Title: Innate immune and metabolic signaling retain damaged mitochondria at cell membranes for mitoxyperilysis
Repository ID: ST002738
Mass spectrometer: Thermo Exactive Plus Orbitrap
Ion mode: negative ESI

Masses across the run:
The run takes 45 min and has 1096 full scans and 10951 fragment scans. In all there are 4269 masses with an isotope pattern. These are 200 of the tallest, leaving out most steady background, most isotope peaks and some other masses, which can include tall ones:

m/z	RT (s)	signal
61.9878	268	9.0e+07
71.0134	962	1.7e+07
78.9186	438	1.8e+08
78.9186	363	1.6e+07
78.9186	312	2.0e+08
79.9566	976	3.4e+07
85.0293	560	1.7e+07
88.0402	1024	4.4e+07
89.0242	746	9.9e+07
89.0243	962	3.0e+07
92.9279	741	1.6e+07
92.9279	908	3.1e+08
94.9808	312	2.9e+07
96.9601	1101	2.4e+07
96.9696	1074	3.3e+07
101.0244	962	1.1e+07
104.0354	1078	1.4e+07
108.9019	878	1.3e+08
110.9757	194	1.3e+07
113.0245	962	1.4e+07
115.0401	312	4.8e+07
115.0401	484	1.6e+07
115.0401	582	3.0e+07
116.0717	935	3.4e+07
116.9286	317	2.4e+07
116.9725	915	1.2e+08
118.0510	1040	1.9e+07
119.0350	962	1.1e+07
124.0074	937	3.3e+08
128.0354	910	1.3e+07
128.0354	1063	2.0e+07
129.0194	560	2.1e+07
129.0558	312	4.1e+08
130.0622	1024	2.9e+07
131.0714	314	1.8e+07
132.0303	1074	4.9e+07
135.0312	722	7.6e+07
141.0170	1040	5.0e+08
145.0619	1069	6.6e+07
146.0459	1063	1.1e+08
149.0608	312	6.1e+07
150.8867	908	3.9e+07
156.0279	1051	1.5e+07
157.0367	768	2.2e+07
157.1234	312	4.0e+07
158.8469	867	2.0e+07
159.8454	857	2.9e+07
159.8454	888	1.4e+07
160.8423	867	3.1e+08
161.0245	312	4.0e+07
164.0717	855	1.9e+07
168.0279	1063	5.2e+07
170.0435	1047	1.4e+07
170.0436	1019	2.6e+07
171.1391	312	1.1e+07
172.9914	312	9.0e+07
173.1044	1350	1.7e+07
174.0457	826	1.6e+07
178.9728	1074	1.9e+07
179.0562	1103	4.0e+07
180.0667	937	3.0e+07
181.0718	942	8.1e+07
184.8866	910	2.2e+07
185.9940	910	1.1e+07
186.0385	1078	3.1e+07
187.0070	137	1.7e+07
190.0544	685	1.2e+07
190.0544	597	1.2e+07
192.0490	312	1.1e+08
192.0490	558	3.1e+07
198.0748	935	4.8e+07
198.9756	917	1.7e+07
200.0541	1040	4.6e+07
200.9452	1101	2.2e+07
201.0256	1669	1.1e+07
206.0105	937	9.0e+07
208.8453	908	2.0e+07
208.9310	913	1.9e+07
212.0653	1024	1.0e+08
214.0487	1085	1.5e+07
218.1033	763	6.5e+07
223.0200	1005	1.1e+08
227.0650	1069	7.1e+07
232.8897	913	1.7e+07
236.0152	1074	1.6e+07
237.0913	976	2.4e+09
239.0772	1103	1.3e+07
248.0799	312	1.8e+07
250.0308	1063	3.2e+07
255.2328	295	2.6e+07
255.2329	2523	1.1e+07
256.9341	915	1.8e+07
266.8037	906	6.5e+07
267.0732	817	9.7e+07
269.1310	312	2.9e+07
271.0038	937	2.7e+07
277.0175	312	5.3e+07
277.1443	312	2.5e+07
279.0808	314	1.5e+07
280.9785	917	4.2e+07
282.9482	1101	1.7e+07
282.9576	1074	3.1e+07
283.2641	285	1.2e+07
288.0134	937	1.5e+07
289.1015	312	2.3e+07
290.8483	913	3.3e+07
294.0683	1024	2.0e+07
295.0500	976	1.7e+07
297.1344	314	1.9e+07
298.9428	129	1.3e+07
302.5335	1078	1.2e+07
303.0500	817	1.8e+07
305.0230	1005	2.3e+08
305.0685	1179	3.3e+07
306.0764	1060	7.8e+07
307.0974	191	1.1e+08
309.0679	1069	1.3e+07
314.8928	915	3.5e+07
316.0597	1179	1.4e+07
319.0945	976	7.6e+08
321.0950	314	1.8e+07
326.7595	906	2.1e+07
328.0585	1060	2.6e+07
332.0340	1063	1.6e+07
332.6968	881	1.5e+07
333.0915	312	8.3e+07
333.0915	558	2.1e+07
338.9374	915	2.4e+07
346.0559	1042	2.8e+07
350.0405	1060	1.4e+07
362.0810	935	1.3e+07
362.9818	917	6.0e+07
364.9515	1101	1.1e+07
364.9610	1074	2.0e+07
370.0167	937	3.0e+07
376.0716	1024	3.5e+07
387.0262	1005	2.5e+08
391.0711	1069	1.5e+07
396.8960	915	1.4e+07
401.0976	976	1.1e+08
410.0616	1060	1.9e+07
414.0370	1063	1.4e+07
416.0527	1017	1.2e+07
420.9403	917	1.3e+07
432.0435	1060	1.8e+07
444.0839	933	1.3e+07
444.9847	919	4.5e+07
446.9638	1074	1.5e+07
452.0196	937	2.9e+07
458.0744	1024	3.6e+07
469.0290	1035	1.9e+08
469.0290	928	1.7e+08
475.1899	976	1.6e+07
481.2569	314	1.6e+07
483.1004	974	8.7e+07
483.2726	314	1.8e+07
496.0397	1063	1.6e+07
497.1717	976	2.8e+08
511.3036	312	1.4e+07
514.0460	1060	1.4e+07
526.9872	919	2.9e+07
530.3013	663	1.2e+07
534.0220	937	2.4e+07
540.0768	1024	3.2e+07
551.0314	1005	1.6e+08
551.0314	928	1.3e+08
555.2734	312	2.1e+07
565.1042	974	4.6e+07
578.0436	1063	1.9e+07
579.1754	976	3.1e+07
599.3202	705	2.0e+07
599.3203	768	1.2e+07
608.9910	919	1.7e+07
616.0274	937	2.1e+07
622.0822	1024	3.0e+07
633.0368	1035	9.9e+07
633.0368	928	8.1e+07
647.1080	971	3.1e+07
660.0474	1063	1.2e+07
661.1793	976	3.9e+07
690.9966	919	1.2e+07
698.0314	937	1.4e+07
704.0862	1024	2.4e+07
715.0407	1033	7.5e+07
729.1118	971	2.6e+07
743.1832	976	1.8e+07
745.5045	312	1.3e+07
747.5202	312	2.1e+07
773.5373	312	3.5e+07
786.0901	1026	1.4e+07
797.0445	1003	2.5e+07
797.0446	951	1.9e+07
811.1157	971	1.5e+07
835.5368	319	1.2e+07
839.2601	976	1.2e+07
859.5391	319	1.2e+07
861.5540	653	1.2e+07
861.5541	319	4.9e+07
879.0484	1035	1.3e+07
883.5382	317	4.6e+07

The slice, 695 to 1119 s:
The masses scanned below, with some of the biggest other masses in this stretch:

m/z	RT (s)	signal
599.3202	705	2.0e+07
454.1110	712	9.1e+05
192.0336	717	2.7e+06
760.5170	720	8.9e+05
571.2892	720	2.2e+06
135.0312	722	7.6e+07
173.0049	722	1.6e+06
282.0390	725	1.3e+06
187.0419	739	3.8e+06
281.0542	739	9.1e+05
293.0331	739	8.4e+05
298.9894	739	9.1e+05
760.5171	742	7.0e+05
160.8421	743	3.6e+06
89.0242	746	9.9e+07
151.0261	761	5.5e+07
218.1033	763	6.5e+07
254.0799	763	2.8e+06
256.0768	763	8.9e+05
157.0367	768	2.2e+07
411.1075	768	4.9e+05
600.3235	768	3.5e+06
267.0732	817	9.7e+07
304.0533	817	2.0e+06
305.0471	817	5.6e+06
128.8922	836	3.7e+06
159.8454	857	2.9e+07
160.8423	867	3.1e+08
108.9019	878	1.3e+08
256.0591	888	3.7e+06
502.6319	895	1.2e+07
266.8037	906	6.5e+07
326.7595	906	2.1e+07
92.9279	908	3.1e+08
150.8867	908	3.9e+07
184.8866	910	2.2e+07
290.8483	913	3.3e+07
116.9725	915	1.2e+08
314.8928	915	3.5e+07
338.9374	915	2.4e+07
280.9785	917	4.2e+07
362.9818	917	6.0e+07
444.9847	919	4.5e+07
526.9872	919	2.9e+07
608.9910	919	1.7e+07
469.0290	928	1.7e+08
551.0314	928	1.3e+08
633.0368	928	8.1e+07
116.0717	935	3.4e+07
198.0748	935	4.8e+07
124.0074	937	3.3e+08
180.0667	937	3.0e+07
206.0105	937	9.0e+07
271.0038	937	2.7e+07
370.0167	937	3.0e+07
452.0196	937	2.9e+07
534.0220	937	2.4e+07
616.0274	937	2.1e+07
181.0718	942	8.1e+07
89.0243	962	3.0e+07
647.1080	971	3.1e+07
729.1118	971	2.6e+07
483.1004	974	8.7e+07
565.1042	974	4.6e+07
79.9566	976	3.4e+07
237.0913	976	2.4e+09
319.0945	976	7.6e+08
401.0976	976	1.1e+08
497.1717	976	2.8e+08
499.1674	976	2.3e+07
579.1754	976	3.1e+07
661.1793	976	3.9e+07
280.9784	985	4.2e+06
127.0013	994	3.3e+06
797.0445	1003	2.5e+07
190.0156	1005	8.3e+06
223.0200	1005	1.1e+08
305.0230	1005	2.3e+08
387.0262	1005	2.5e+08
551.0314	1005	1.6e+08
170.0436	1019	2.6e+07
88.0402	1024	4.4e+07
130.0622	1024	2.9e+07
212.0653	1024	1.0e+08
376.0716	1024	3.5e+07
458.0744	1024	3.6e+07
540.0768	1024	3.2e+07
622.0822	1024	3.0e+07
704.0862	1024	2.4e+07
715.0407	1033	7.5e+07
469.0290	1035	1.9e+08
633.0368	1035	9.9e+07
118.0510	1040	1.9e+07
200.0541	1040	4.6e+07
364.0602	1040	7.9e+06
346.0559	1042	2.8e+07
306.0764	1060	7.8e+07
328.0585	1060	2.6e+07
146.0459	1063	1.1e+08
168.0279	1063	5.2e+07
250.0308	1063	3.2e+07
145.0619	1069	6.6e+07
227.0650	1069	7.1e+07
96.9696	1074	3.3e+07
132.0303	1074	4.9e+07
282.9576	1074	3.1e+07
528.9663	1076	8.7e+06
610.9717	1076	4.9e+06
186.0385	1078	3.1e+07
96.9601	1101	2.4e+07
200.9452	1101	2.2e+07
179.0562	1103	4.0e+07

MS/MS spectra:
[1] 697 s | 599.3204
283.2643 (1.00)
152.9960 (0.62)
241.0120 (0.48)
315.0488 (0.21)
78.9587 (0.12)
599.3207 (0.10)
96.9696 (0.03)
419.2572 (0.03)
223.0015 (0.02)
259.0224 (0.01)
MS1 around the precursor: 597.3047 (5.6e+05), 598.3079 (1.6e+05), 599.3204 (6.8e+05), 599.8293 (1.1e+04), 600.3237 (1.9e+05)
Level 3: LPI 18:0 | C27H53O12P | [M-H]-.

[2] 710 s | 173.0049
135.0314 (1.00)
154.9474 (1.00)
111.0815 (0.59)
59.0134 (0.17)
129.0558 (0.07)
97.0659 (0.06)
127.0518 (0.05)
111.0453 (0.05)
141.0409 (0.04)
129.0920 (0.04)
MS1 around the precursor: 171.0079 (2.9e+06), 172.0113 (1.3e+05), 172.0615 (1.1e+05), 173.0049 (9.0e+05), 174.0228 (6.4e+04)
Ion formula C5H4ClN4O-; adduct and structure open. What was isolated is the M+2 isotope of that ion.

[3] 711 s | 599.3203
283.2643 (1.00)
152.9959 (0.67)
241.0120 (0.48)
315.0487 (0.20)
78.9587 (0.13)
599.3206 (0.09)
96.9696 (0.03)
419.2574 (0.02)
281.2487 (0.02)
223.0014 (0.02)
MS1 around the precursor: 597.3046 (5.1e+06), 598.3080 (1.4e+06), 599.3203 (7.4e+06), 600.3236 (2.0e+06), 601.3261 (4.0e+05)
[M-H]- of LPI 18:0, C27H53O12P (rule-based lipid annotation). The spectrum gives chain length, not branching or attachment site.

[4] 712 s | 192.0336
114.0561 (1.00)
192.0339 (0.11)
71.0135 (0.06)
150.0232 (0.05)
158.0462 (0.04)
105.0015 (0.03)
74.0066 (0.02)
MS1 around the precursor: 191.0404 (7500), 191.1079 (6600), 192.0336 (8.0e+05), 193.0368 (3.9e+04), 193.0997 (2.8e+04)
Likely formula C6H11NO4S ([M-H]-, ion C6H10NO4S-).
Ranked candidates for C6H11NO4S [M-H]-:
2-(1-carboxyethylamino)-3-sulfanylpropanoic acid, CC(NC(CS)C(=O)O)C(=O)O 8%
2-(2-sulfanylethylamino)butanedioic acid, O=C(O)CC(NCCS)C(=O)O 5%
none of these 87%

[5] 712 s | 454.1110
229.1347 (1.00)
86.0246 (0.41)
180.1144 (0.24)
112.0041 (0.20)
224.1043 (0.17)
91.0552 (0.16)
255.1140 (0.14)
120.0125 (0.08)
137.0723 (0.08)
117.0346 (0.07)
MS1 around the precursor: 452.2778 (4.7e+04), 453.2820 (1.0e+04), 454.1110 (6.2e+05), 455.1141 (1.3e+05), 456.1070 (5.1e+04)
Best ion formula, uncertain: C19H24N3O6S2-.

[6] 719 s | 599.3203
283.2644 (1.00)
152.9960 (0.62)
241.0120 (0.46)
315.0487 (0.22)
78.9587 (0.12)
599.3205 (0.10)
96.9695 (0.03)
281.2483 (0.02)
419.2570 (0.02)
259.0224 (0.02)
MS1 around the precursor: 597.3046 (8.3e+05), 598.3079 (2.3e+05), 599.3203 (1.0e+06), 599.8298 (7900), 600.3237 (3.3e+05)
Lipid: LPI 18:0 (C27H53O12P, [M-H]-).

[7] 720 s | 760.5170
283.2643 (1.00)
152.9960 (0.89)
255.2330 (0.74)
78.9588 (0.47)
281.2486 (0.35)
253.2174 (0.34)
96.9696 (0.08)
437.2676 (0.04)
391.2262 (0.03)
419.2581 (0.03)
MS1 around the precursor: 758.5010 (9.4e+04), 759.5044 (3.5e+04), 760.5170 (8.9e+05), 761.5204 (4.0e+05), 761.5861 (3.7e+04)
Likely formula C40H76NO10P ([M-H]-, ion C40H75NO10P-).

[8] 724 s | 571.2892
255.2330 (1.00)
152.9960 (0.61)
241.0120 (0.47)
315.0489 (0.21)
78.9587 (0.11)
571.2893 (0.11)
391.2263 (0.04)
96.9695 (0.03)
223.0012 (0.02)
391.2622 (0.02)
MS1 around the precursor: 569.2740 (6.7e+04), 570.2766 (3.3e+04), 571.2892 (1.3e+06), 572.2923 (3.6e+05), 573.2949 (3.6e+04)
Level 3: LPI 16:0 | C25H49O12P | [M-H]-.

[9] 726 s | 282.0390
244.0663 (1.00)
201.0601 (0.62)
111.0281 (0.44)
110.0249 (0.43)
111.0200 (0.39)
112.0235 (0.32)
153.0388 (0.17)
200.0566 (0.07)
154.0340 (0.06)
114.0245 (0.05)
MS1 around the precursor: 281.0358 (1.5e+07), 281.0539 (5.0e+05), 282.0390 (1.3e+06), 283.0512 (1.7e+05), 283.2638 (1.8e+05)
Small ions: 111.0200 C4H3N2O2-, 110.0249 C5H4NO2-.

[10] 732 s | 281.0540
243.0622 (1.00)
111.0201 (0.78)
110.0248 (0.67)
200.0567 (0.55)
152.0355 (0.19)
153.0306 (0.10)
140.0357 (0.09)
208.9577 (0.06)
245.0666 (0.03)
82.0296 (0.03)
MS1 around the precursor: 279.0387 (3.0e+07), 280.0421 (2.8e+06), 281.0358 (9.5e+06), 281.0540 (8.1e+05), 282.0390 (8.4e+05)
Small ions: 153.0306 C6H5N2O3-, 140.0357 C6H6NO3-, 111.0201 C4H3N2O2-, 110.0248 C5H4NO2-. The spectrum may be mixed.

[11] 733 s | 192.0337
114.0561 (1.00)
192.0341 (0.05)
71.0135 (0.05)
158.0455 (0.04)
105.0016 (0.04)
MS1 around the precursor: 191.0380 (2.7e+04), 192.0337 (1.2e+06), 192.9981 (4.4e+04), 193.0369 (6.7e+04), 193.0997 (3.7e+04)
Likely formula C6H11NO4S ([M-H]-, ion C6H10NO4S-). Likely class: Carboxylic acids and derivatives.
Ranked candidates for C6H11NO4S [M-H]-:
2-(1-carboxyethylamino)-3-sulfanylpropanoic acid, CC(NC(CS)C(=O)O)C(=O)O 8%
2-(2-sulfanylethylamino)butanedioic acid, O=C(O)CC(NCCS)C(=O)O 5%
none of these 87%

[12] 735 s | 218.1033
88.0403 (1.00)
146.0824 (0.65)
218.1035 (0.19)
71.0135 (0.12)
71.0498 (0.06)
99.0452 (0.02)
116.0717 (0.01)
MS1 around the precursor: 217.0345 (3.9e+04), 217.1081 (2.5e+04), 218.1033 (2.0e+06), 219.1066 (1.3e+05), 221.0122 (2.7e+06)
Neutral formula C9H17NO5 ([M-H]-); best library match pantothenic acid, SMILES CC(C)(CO)C(O)C(=O)NCCC(=O)O.

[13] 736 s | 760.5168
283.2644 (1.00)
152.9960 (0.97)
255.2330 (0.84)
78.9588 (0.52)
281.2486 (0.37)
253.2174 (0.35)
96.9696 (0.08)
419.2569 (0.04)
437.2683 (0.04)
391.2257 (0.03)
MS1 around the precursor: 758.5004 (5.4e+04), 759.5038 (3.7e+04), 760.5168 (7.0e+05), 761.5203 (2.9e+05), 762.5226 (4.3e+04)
Likely formula C40H76NO10P ([M-H]-, ion C40H75NO10P-). Likely class: Glycerophospholipids.

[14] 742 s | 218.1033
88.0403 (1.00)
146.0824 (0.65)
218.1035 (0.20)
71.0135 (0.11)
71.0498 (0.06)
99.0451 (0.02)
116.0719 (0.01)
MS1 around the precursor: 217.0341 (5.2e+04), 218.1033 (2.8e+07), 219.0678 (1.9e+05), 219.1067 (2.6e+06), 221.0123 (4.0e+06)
[M-H]-, C9H17NO5, CC(C)(CO)C(O)C(=O)NCCC(=O)O, pantothenic acid [level 2]

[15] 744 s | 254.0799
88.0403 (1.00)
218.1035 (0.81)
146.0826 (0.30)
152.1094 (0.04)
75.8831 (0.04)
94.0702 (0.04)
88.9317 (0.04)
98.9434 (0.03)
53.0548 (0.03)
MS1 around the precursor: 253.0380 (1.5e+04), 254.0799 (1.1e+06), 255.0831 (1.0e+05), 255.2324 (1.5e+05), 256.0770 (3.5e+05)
Appears at about the same time as scan 12, and together they fit one molecule, C9H17NO5, as [M-H]- there and [M+Cl]- here. [M+Cl]- of C9H17NO5: pantothenic acid, CC(C)(CO)C(O)C(=O)NCCC(=O)O.
Ranked candidates for C9H17NO5 [M+Cl]-:
pantothenic acid, CC(C)(CO)C(O)C(=O)NCCC(=O)O 96%
none of these 4%

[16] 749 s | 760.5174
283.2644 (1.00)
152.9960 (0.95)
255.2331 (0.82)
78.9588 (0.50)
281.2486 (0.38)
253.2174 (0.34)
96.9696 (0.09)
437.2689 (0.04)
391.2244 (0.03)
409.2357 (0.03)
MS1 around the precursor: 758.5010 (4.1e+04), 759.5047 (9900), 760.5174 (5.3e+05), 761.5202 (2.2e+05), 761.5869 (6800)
Likely formula C40H76NO10P ([M-H]-, ion C40H75NO10P-).

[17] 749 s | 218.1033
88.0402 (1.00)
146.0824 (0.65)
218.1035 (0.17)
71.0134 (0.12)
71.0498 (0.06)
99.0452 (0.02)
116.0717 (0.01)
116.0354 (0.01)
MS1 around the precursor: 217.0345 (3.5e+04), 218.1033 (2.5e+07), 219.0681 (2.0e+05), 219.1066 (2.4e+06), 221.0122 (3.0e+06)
[M-H]-, C9H17NO5, CC(C)(CO)C(O)C(=O)NCCC(=O)O, pantothenic acid [level 2]

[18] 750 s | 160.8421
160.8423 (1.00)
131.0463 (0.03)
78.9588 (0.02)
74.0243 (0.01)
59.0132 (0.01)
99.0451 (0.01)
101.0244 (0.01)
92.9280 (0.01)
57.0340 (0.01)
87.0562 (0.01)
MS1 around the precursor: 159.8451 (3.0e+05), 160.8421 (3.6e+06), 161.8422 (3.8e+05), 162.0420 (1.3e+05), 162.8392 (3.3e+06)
No annotation.

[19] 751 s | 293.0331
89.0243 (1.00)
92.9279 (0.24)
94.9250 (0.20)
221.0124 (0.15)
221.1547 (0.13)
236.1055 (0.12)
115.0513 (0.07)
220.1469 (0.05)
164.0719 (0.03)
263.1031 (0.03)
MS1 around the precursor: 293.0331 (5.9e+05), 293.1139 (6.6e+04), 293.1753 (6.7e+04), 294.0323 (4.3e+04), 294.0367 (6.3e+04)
Formula candidates: C13H10ClN2O4-, score 0.18; C10H13O8S-, score 0.16. Small ions: 89.0243 C3H5O3-. Commonly read as 89.0243 (lactate), though other structures fit.

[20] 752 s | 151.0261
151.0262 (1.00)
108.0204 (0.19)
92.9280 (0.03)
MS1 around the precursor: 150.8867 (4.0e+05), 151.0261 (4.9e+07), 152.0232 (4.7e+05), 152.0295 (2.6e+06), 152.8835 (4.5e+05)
Likely formula C5H4N4O2 ([M-H]-, ion C5H3N4O2-).
Ranked candidates for C5H4N4O2 [M-H]-:
Oxypurinol, O=c1nc2[nH][nH]cc-2c(=O)[nH]1 14%
none of these 86%

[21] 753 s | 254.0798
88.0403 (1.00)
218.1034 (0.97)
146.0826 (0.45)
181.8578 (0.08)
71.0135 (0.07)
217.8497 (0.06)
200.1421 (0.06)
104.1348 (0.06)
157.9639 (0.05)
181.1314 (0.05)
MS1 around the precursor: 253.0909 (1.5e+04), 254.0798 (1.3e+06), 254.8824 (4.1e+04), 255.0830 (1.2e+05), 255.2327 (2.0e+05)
This mass peaks at the same time as that of scan 12, and together they fit one molecule, C9H17NO5, as [M-H]- there and [M+Cl]- here. [M+Cl]- of C9H17NO5: pantothenic acid, CC(C)(CO)C(O)C(=O)NCCC(=O)O.
Ranked candidates for C9H17NO5 [M+Cl]-:
pantothenic acid, CC(C)(CO)C(O)C(=O)NCCC(=O)O 95%
none of these 5%

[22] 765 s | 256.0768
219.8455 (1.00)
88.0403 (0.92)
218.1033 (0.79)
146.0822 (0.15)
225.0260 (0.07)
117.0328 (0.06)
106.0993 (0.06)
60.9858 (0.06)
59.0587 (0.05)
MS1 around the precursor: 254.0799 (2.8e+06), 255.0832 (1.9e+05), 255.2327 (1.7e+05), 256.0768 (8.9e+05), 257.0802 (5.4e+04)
Best ion formula, uncertain: C9H17ClNO5-. What was isolated is the M+2 isotope of that ion.

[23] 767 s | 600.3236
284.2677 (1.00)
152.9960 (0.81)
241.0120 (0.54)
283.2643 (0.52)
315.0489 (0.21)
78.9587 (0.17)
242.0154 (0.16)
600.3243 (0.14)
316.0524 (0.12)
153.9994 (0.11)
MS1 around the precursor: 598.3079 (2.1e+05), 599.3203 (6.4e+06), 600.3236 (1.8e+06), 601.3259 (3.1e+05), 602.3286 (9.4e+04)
Ion formula C27H52O12P-; adduct and structure open. Likely class: Glycerophospholipids. What was isolated is the M+1 isotope of that ion.

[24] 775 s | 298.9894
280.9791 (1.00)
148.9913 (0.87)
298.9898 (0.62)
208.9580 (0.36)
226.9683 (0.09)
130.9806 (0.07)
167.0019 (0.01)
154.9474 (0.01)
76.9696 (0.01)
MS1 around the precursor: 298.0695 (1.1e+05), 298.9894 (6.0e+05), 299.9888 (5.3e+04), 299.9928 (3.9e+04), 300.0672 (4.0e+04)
Likely inorganic or metal-containing ion.

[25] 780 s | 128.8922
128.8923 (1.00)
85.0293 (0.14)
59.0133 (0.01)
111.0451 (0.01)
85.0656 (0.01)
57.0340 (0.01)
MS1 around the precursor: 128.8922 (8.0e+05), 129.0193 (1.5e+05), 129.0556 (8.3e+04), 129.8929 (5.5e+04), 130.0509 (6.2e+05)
Unassigned.

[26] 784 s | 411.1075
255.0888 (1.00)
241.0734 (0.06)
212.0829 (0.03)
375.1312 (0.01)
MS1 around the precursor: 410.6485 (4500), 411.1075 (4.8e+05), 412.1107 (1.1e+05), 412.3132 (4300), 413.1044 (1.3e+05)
[M+Cl]- of C17H20N4O6, probably Riboflavin, Cc1cc2nc3c(=O)[nH]c(=O)nc-3n(CC(O)C(O)C(O)CO)c2cc1C. Likely class: Pteridines and derivatives.
Ranked candidates for C17H20N4O6 [M+Cl]-:
Riboflavin, Cc1cc2nc3c(=O)[nH]c(=O)nc-3n(CC(O)C(O)C(O)CO)c2cc1C 75%
Cc1cc2nc(-c3nnco3)c(=O)n(CC(O)C(O)C(O)CO)c2cc1C 7%
Cc1cc(CC(O)C(O)C(O)CO)c2nc3[nH]c(=O)[nH]c(=O)c3nc2c1C 5%
Cc1cc2nc3[nH]c(=O)n(CC(O)C(O)C(O)CO)c(=O)c3nc2cc1C 5%
Cc1cccc2c1nc1c(=O)n(C)c(=O)nc-1n2CC(O)C(O)C(O)CO 4%
none of these 4%

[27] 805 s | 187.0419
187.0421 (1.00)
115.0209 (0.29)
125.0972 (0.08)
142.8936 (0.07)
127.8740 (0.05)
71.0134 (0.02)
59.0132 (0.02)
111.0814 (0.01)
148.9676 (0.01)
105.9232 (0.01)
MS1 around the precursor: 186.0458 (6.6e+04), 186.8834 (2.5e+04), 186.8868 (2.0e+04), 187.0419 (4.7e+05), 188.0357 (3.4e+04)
Small ions: 71.0134 C3H3O2-.

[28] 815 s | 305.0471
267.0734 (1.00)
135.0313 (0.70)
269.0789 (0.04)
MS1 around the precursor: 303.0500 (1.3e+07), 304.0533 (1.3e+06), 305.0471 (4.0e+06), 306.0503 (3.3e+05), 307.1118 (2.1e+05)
[M+Cl]- of C10H12N4O5, probably Inosine, O=c1nc[nH]c2c1ncn2C1OC(CO)C(O)C1O. What was isolated is the M+2 isotope of that ion.

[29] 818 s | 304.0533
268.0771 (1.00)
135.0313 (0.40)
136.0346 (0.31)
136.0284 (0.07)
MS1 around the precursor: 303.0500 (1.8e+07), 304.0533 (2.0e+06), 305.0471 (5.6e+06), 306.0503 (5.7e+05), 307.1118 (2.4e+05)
Ion formula C10H12ClN4O5-; adduct and structure open. What was isolated is the M+1 isotope of that ion.

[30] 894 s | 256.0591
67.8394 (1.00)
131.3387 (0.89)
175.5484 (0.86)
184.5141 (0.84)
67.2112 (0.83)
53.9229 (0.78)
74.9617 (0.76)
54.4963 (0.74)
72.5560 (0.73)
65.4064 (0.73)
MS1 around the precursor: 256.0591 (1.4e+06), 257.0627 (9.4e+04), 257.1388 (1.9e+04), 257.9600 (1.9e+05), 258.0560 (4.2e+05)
Ion formula C8H15ClNO6-; adduct and structure open. A better scan would help confirm this. Much of the strong signal is not assigned to this ion.

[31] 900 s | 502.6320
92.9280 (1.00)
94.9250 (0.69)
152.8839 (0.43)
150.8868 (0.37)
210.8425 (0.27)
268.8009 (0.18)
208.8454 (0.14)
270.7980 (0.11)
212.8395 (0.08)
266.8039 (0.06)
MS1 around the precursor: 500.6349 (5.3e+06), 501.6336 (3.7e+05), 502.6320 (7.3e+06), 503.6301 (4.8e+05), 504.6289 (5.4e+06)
Likely inorganic or metal-containing ion.

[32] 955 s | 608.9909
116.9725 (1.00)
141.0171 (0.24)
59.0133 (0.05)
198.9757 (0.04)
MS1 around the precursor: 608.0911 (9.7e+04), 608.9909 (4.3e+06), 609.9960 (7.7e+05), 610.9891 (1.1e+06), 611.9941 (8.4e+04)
Likely inorganic or metal-containing ion.

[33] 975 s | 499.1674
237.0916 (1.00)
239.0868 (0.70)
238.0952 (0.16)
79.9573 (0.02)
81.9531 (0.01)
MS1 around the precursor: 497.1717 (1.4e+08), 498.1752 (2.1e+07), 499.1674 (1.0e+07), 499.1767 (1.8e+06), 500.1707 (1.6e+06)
Formula candidates: C32H23N2O4-, score 0.09.

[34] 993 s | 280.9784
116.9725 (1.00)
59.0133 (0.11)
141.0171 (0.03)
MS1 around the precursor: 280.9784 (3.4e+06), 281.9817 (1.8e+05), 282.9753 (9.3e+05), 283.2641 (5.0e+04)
Probably not a sample metabolite as such: salt cluster ion, C6H9O6ClNa3-.

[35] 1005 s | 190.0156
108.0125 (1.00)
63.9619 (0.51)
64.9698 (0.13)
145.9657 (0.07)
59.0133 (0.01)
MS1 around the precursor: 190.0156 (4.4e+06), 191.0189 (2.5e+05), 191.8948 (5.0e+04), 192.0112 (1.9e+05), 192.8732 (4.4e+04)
Best ion formula, uncertain: C4H7F3NO2S-.
Ranked candidates for C4H8F3NO2S [M-H]-:
2,2,2-trifluoro-N,N-dimethylethanesulfonamide, CN(C)S(=O)(=O)CC(F)(F)F 11%
CN(C)S(=O)(=O)C(F)C(F)F (in silico) 7%
none of these 82%

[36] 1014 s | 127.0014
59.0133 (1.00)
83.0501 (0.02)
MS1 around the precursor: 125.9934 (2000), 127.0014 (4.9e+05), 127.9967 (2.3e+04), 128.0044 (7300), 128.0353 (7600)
Best ion formula, uncertain: C3H2F3O2-. Much of the strong signal is not assigned to this ion.

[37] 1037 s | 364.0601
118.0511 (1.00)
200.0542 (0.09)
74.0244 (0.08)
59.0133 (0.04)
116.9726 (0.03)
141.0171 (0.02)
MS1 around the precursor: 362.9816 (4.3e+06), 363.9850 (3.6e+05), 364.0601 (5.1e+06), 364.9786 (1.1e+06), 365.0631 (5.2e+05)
Small ions: 118.0511 C4H8NO3-, 74.0244 C2H4NO2-.

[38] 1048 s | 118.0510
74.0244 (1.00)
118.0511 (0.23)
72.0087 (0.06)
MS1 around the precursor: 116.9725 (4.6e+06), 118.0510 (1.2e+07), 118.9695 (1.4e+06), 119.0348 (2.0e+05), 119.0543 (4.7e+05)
[M-H]- of C4H9NO3, probably threonine, CC(O)C(N)C(=O)O.
Ranked candidates for C4H9NO3 [M-H]-:
threonine, CC(O)C(N)C(=O)O 80%
1-amino-1,3-dihydroxybutan-2-one, CC(O)C(=O)C(N)O 4%
none of these 16%

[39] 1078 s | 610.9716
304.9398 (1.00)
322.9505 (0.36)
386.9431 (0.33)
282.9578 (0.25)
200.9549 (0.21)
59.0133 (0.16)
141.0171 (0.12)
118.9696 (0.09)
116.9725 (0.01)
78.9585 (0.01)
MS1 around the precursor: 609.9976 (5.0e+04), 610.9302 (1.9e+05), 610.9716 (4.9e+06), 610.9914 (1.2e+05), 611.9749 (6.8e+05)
Likely inorganic or metal-containing ion.

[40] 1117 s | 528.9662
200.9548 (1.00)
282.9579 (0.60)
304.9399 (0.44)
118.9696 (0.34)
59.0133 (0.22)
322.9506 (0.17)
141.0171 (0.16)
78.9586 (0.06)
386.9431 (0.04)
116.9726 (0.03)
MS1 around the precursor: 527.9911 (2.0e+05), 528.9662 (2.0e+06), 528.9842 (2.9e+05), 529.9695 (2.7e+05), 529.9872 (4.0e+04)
Likely inorganic or metal-containing ion.

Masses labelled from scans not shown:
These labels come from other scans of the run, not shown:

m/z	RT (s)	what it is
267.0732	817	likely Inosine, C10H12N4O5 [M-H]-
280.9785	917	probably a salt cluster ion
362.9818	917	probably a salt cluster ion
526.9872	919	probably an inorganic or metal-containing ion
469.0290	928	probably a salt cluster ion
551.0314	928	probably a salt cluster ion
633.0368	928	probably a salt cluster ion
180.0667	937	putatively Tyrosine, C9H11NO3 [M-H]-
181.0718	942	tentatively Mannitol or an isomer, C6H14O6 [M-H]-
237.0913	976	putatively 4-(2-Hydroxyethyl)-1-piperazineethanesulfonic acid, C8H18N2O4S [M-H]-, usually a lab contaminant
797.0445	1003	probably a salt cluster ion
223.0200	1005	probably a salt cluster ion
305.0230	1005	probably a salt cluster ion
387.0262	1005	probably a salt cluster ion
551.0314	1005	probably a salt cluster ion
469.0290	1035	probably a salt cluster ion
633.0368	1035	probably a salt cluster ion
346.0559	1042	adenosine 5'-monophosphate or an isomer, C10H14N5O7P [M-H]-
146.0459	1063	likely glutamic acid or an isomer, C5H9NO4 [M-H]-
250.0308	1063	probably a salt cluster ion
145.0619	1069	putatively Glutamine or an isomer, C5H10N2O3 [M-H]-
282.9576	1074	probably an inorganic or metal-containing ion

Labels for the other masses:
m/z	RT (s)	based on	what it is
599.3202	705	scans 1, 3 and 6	LPI 18:0, C27H53O12P [M-H]-
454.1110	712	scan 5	tentatively C19H24N3O6S2-
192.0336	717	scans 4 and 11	probably C6H11NO4S [M-H]-
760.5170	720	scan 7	probably C40H76NO10P [M-H]-
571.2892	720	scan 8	LPI 16:0, C25H49O12P [M-H]-
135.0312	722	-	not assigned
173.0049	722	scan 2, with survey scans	probably an isotope peak of 171.0079
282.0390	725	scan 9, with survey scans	probably an isotope peak of 279.0387
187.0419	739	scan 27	not assigned
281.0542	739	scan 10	not assigned
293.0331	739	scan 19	not assigned
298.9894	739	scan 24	probably an inorganic or metal-containing ion
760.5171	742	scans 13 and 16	probably C40H76NO10P [M-H]-
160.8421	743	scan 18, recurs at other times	not assigned (perhaps background, or a peak's tail)
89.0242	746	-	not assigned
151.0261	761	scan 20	probably C5H4N4O2 [M-H]-
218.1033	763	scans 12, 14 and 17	putatively pantothenic acid, C9H17NO5 [M-H]-
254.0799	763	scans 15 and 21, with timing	probably [M+Cl]- of the molecule that gives 218.1033 (putatively pantothenic acid)
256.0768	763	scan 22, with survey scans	probably an isotope peak of 254.0799
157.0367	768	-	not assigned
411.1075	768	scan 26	likely Riboflavin, C17H20N4O6 [M+Cl]-
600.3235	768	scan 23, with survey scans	probably an isotope peak of 599.3203
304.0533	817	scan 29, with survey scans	probably an isotope peak of 303.0500
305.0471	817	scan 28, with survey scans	probably an isotope peak of 303.0500
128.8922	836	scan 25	not assigned
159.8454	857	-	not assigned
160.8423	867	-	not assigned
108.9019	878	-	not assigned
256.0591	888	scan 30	probably C8H15ClNO6- (the spectrum may be mixed)
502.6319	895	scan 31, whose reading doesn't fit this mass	not assigned
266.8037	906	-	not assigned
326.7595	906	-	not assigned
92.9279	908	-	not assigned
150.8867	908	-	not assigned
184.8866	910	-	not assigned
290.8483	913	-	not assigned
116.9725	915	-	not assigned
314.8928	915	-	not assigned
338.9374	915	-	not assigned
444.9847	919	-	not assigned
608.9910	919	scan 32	probably an inorganic or metal-containing ion
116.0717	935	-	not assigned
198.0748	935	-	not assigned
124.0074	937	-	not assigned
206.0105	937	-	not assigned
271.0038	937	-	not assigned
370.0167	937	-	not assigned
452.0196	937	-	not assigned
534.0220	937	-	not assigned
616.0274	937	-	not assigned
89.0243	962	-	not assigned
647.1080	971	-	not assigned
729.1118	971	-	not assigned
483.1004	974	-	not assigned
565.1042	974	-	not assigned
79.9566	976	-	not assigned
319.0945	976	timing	probably [M-H+CH3COONa]- of the molecule that gives 237.0913 (C8H18N2O4S), usually a lab contaminant
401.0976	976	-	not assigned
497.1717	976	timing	probably [2M+Na-2H]- of the molecule that gives 237.0913 (C8H18N2O4S), usually a lab contaminant
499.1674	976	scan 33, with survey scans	probably an isotope peak of 497.1717
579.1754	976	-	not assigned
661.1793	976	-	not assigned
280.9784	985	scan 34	probably a salt cluster ion
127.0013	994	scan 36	tentatively C3H2F3O2- (the spectrum may be mixed)
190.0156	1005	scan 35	tentatively C4H7F3NO2S-
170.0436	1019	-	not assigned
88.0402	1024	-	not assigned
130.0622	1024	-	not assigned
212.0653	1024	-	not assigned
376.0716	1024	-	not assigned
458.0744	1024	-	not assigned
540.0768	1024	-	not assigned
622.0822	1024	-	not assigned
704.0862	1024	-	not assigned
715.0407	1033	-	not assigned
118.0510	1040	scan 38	likely threonine, C4H9NO3 [M-H]-
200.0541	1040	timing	probably [M-H+CH3COONa]- of the molecule that gives 118.0510 (likely threonine)
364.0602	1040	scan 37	not assigned
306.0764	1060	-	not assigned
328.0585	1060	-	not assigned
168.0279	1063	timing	probably [M+Na-2H]- of the molecule that gives 146.0459 (likely glutamic acid or an isomer)
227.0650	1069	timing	probably [M-H+CH3COONa]- of the molecule that gives 145.0619 (putatively Glutamine or an isomer)
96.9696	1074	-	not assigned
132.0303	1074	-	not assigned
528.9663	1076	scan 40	probably an inorganic or metal-containing ion
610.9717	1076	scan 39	probably an inorganic or metal-containing ion
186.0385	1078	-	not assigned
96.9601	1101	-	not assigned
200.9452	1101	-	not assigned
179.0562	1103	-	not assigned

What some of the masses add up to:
- At 763 s, 2 masses probably come from one molecule, putatively pantothenic acid (C9H17NO5): 218.1033 [M-H]- and 254.0799 [M+Cl]-.
- At 976 s, 3 masses probably come from one molecule, putatively 4-(2-Hydroxyethyl)-1-piperazineethanesulfonic acid (C8H18N2O4S), usually a lab contaminant: 237.0913 [M-H]-, 319.0945 [M-H+CH3COONa]- and 497.1717 [2M+Na-2H]-.
- At 1040 s, 2 masses probably come from one molecule, likely threonine (C4H9NO3): 118.0510 [M-H]- and 200.0541 [M-H+CH3COONa]-.
- At 1063 s, 2 masses probably come from one molecule, likely glutamic acid or an isomer (C5H9NO4): 146.0459 [M-H]- and 168.0279 [M+Na-2H]-.
- At 1069 s, 2 masses probably come from one molecule, putatively Glutamine or an isomer (C5H10N2O3): 145.0619 [M-H]- and 227.0650 [M-H+CH3COONa]-.